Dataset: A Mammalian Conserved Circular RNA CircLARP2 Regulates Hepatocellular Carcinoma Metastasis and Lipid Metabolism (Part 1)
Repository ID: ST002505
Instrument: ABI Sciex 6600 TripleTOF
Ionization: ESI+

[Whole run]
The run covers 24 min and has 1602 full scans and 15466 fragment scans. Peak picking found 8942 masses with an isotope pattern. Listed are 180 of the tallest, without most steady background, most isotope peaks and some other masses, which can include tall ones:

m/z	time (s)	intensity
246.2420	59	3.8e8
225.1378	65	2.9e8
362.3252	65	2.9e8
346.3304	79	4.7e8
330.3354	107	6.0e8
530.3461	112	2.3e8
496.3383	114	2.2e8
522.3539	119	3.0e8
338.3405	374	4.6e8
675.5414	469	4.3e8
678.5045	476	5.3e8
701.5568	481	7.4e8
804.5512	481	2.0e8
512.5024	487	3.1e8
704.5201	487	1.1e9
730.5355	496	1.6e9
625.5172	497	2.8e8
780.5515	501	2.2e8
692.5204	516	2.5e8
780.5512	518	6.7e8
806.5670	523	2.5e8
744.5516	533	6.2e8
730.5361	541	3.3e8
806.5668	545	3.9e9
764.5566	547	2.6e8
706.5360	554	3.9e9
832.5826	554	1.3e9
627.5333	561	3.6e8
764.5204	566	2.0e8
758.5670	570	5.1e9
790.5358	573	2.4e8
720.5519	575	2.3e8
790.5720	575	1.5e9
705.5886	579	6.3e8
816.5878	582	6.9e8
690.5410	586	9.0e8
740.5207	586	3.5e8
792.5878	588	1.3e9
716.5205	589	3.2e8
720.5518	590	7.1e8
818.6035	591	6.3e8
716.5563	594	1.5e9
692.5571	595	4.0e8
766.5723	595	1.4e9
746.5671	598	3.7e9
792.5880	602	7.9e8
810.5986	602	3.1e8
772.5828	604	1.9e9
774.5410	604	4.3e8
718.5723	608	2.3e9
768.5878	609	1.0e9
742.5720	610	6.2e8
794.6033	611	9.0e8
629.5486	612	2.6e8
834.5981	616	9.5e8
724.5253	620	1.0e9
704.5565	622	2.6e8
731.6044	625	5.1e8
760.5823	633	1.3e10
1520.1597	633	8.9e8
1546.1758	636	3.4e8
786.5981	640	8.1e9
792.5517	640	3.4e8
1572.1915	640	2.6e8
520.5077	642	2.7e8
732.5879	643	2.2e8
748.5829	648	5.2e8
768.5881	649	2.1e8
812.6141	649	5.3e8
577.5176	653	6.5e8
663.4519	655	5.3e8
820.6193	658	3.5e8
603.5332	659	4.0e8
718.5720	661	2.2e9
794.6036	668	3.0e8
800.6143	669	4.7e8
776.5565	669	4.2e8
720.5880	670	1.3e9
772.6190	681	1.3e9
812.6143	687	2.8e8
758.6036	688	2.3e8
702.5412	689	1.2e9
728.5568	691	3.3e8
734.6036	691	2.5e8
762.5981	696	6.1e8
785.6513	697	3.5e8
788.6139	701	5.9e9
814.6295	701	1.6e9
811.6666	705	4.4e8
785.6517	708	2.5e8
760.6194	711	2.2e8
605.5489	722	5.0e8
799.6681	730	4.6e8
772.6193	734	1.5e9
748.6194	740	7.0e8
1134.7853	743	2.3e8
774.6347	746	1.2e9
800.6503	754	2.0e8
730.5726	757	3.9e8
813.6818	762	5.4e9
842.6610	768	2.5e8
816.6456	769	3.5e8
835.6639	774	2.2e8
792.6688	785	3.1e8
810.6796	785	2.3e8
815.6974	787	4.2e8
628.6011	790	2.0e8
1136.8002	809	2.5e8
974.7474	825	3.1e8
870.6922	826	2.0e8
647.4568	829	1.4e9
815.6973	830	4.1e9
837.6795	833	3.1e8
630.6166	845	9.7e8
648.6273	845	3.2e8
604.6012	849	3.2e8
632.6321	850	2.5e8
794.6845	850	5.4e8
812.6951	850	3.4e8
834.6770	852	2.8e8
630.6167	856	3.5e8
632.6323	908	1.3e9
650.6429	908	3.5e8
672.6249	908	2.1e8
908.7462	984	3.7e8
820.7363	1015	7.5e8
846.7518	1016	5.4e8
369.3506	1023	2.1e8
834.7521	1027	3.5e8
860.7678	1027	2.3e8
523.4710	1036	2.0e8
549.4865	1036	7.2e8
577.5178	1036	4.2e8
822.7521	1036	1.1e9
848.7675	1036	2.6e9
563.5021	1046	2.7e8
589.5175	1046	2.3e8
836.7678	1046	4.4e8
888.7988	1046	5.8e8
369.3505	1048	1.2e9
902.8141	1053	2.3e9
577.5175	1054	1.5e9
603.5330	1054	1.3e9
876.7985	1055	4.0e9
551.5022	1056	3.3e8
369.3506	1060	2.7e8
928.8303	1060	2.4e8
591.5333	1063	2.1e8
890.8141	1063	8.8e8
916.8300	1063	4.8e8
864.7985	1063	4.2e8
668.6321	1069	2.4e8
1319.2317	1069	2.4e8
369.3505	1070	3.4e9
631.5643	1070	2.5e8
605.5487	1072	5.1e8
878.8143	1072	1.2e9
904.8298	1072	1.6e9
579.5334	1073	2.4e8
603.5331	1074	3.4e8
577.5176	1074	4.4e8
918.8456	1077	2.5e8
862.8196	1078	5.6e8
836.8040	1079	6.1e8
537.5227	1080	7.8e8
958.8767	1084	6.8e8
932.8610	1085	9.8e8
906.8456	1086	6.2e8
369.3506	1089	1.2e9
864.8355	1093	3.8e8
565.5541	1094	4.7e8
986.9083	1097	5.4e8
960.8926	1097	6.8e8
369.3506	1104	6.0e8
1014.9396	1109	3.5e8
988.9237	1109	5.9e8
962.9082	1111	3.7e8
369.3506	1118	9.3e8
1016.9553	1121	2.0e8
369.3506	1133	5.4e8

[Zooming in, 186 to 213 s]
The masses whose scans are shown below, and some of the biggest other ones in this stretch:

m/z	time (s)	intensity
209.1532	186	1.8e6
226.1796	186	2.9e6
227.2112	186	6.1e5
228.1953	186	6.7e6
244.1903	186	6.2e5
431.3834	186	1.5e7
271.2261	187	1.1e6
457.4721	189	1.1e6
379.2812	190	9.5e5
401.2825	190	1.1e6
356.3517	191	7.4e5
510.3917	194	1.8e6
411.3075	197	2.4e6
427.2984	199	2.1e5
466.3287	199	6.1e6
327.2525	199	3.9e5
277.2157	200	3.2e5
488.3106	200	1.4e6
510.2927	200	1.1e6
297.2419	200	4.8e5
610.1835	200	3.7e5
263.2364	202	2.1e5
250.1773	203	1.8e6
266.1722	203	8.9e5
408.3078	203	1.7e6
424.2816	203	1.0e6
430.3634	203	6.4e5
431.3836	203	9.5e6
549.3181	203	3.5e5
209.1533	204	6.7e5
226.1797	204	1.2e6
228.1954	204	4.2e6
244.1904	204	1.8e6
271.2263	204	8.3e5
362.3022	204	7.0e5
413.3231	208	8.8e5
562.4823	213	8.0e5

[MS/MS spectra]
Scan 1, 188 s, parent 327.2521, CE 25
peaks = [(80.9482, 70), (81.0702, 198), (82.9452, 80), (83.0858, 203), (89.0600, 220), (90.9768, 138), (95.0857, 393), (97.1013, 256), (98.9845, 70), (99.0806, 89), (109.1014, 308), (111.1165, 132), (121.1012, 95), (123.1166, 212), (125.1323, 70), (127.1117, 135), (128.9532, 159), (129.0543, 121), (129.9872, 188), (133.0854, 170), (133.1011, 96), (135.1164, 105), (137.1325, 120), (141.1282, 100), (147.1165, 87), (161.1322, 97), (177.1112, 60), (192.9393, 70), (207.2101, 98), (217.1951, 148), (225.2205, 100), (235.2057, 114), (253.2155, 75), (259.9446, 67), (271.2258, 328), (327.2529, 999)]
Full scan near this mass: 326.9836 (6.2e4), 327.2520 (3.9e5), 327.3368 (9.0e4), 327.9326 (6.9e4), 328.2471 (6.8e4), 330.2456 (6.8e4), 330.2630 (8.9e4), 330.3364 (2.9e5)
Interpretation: The ion is C19H35O4+. Estimated probability 0.97.

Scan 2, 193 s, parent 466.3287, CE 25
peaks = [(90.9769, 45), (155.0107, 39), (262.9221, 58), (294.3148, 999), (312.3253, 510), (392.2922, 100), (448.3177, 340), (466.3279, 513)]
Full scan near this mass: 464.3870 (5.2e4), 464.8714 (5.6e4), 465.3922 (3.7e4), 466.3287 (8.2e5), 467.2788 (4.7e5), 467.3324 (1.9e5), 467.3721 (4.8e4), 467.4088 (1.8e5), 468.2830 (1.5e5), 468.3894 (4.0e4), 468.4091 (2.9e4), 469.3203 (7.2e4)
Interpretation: C23H49NO6P+; most likely C23H48NO6P as [M+H]+. No structure assigned. Estimated probability 0.97. Class: Glycerophospholipids.

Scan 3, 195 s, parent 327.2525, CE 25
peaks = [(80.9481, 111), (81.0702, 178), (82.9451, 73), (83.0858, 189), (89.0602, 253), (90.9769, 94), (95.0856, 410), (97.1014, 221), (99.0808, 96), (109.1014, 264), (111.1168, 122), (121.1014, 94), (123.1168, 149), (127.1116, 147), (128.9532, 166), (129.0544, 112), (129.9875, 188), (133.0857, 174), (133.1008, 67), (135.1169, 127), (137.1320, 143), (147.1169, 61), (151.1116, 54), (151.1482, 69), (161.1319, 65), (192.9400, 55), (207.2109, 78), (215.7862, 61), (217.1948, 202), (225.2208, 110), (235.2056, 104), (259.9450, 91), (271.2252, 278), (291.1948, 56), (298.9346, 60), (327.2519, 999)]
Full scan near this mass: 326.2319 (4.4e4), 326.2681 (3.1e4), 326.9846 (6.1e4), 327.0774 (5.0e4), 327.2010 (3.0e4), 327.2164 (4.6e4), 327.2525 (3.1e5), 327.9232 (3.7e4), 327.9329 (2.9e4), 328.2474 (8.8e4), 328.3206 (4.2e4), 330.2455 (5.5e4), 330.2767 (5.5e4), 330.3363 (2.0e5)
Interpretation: The ion is C19H35O4+. Estimated probability 0.97.

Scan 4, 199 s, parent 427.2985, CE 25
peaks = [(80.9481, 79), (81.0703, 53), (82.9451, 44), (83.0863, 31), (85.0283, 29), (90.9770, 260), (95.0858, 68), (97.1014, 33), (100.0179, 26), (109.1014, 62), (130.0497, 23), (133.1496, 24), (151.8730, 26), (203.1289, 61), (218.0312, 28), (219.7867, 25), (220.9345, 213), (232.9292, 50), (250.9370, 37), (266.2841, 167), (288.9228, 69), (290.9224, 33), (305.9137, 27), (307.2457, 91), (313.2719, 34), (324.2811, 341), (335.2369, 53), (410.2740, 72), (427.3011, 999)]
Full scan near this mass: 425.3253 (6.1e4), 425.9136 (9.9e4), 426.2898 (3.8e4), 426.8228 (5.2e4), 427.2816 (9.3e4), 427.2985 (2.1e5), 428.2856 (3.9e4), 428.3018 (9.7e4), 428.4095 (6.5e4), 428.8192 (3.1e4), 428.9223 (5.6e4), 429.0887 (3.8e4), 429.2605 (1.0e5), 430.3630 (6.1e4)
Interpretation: Precursor loses NH3 to 410.2740. Small ions: 109.1014 C8H13+, 97.1014 C7H13+, 95.0858 C7H11+, 85.0283 C4H5O2+, 81.0703 C6H9+.

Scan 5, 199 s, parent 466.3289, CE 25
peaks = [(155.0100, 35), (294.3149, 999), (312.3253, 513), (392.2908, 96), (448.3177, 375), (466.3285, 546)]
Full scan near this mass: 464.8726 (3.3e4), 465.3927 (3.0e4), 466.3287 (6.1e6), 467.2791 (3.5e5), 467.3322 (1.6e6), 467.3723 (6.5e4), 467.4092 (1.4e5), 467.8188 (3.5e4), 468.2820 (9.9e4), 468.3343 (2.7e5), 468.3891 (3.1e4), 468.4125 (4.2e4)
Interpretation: C23H49NO6P+; most likely C23H48NO6P as [M+H]+. No structure assigned. Estimated probability 0.98. Class: Glycerophospholipids.

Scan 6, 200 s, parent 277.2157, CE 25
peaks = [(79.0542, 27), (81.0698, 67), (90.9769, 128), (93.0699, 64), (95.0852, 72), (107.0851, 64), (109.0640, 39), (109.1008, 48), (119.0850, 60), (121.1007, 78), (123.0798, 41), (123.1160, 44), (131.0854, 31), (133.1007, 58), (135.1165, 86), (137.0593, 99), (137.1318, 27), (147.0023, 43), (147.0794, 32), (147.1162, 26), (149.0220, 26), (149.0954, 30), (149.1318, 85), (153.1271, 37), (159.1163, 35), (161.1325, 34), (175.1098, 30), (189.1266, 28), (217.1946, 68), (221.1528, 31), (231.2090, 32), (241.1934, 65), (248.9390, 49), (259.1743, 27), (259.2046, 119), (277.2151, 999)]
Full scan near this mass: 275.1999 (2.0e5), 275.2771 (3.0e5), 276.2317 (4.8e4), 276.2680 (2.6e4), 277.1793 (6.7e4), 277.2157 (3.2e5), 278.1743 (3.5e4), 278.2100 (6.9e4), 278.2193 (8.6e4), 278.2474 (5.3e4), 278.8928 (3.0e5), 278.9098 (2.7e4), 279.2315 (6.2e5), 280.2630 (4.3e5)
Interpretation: Precursor loses C4H8 to 221.1528, C2H4O2 to 217.1946. The ion is C18H29O2+. Estimated probability 1.00.

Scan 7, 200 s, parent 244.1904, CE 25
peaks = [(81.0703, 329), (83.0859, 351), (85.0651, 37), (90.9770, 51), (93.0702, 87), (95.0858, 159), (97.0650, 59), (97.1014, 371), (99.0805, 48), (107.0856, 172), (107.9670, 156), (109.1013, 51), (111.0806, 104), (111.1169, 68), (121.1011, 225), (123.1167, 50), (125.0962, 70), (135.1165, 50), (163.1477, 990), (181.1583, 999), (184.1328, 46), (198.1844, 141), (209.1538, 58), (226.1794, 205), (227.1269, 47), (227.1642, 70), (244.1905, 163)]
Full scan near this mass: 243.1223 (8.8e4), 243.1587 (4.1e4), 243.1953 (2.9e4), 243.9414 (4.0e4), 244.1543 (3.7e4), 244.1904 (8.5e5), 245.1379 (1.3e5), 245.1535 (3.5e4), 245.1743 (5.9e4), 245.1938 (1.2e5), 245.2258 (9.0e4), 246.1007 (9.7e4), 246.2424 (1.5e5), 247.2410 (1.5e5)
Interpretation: The ion is C13H26NO3+. Estimated probability 1.00.

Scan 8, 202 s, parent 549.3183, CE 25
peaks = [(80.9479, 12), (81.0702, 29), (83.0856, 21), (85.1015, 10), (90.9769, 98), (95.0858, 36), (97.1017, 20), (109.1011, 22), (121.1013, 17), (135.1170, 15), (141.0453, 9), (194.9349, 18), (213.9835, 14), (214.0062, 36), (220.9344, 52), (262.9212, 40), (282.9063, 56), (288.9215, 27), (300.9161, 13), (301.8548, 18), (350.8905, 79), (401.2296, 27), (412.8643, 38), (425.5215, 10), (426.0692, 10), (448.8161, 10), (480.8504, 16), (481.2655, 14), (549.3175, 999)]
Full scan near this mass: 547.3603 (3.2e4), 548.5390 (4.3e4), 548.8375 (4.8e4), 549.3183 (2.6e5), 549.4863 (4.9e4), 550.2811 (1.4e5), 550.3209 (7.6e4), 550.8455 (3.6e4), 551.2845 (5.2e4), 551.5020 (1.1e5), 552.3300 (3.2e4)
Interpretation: Best ion formula, uncertain: C32H46NaO6+. This ion alone may not settle the call.

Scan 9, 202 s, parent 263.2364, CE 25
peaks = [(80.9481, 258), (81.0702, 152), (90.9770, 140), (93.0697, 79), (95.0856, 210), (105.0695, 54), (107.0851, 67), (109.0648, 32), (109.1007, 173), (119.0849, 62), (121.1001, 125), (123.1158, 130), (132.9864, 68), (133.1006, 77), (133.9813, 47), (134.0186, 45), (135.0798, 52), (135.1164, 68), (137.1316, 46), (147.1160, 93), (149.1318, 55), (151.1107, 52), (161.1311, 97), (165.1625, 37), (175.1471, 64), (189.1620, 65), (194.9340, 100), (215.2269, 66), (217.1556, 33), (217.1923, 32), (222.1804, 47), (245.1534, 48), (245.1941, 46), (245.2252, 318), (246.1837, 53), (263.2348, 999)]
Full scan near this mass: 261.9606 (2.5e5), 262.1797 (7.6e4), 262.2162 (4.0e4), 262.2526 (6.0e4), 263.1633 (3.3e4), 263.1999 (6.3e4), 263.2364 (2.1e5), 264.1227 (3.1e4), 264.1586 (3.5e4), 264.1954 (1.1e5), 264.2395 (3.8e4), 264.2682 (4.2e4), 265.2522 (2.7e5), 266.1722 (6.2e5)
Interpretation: Small ions: 135.1164 C10H15+, 109.1007 C8H13+, 95.0856 C7H11+, 93.0697 C7H9+, 81.0702 C6H9+.

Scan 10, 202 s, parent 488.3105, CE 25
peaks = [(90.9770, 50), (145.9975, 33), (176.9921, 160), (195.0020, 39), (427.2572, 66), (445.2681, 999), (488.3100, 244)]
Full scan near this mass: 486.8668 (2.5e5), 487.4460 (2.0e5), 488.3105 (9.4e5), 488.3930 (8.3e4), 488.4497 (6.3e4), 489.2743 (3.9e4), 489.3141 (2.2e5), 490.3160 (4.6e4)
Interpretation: Comes out with scan 2, and the two masses fit one molecule, C23H48NO6P, as [M+H]+ there and [M+Na]+ here. Likely the lipid LPE O-18:1 (C23H48NO6P, [M+Na]+). Estimated probability 0.71.

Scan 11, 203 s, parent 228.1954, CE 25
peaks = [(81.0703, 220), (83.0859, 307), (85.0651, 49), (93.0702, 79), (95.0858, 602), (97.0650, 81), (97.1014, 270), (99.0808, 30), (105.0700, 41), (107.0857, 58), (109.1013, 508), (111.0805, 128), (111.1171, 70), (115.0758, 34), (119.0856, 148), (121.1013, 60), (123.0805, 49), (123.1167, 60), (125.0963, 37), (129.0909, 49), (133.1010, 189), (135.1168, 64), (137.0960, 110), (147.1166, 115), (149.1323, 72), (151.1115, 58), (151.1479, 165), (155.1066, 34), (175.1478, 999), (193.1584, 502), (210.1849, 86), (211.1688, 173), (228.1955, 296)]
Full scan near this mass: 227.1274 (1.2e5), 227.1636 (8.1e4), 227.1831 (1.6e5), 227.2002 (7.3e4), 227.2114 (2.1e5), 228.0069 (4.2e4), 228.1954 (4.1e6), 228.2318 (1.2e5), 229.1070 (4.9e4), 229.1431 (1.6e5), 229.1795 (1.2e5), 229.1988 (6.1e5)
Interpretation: The ion is C13H26NO2+. Estimated probability 1.00. Class: Fatty Acyls.

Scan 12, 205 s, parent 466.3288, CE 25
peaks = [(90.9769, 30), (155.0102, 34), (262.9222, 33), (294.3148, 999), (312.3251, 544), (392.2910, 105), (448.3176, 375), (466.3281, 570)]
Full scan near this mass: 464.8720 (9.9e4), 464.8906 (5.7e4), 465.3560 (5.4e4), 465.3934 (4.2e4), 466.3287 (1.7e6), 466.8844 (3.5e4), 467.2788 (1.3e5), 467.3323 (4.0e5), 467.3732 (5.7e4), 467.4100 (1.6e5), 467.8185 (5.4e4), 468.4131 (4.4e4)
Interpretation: Elutes with scan 10, and the two masses fit one molecule, C23H48NO6P, as [M+Na]+ there and [M+H]+ here. So this ion is probably C23H49NO6P+.

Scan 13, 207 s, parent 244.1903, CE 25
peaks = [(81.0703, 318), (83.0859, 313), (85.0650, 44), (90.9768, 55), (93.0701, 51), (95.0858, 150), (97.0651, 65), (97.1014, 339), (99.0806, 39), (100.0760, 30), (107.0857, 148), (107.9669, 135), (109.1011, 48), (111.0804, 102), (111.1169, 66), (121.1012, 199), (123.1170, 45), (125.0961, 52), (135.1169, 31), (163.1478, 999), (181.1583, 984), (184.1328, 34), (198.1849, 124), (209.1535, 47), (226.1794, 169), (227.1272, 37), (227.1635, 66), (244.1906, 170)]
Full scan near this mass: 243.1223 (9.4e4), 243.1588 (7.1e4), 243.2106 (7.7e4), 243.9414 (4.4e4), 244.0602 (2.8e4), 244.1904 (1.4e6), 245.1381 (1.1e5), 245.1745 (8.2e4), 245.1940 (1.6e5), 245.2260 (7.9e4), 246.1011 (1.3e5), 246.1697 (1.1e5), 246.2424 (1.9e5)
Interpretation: The ion is C13H26NO3+. Estimated probability 1.00.

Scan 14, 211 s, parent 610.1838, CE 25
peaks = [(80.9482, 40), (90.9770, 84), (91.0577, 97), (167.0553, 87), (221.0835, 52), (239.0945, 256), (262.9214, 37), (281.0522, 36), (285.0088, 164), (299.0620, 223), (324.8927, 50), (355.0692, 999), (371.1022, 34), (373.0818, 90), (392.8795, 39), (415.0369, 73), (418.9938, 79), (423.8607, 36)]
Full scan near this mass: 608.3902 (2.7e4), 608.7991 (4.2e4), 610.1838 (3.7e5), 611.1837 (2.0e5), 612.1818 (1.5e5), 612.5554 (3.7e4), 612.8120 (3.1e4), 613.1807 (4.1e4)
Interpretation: Reads as siloxane background ion. Estimated probability 0.95.

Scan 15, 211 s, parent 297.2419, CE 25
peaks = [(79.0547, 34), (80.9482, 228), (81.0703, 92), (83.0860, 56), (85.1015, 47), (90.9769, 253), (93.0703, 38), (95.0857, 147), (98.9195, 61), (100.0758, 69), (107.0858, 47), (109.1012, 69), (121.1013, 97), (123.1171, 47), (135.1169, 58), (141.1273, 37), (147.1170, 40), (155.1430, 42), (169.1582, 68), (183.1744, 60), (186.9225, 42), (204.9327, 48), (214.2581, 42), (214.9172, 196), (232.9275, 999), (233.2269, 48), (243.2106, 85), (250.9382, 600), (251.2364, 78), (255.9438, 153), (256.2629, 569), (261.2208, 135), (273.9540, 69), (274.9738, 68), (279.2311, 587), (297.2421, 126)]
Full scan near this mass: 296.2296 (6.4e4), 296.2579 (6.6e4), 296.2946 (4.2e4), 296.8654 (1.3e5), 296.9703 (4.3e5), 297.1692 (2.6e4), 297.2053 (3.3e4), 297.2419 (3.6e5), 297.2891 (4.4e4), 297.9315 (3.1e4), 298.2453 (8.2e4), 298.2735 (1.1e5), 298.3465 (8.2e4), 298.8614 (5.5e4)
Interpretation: Precursor loses H2O to 279.2311. Best ion formula, uncertain: C18H33O3+. This ion alone may not settle the call. Much of the strong signal is not assigned to this ion. The spectrum may be mixed.

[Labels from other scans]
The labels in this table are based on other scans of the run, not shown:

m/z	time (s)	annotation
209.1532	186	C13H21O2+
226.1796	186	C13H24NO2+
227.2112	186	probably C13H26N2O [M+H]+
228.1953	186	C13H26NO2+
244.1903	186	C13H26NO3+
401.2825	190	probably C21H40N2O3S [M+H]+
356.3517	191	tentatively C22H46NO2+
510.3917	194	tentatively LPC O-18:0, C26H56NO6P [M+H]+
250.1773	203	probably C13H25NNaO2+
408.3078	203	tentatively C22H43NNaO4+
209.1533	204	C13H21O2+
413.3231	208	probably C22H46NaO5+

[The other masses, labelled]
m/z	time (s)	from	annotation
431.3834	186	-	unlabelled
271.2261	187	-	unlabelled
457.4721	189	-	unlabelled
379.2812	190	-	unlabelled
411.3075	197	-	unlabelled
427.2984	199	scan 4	unlabelled
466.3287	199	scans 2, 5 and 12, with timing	probably [M+H]+ of the molecule that gives 488.3106 (likely LPE O-18:1)
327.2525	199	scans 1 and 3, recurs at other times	C19H35O4+ (perhaps background, or a peak's tail)
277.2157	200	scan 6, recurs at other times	C18H29O2+ (perhaps background, or a peak's tail)
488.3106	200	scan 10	likely LPE O-18:1, C23H48NO6P [M+Na]+
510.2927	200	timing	probably [M+2Na-H]+ of the molecule that gives 488.3106 (likely LPE O-18:1)
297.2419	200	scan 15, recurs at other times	tentatively C18H33O3+ (the spectrum may be mixed) (perhaps background, or a peak's tail)
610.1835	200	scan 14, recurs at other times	probably a siloxane background ion (perhaps background, or a peak's tail)
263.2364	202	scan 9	unlabelled
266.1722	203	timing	probably [M+Na]+ of the molecule that gives 244.1904 (C13H25NO3)
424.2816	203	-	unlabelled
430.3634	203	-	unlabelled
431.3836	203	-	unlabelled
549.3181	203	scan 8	tentatively C32H46NaO6+
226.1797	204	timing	probably [M+H-H2O]+ of the molecule that gives 244.1904 (C13H25NO3)
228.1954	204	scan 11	C13H26NO2+
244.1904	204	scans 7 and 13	C13H26NO3+, which with 266.1722 and 226.1797 fits [M+H]+ of C13H25NO3
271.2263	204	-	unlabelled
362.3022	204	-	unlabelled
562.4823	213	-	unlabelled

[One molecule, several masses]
- At 200 s, 3 masses probably come from one molecule, likely LPE O-18:1 (C23H48NO6P): 488.3106 [M+Na]+, 466.3287 [M+H]+ and 510.2927 [M+2Na-H]+.
- At 204 s, 3 masses probably come from one molecule, C13H25NO3: 244.1904 [M+H]+, 266.1722 [M+Na]+ and 226.1797 [M+H-H2O]+.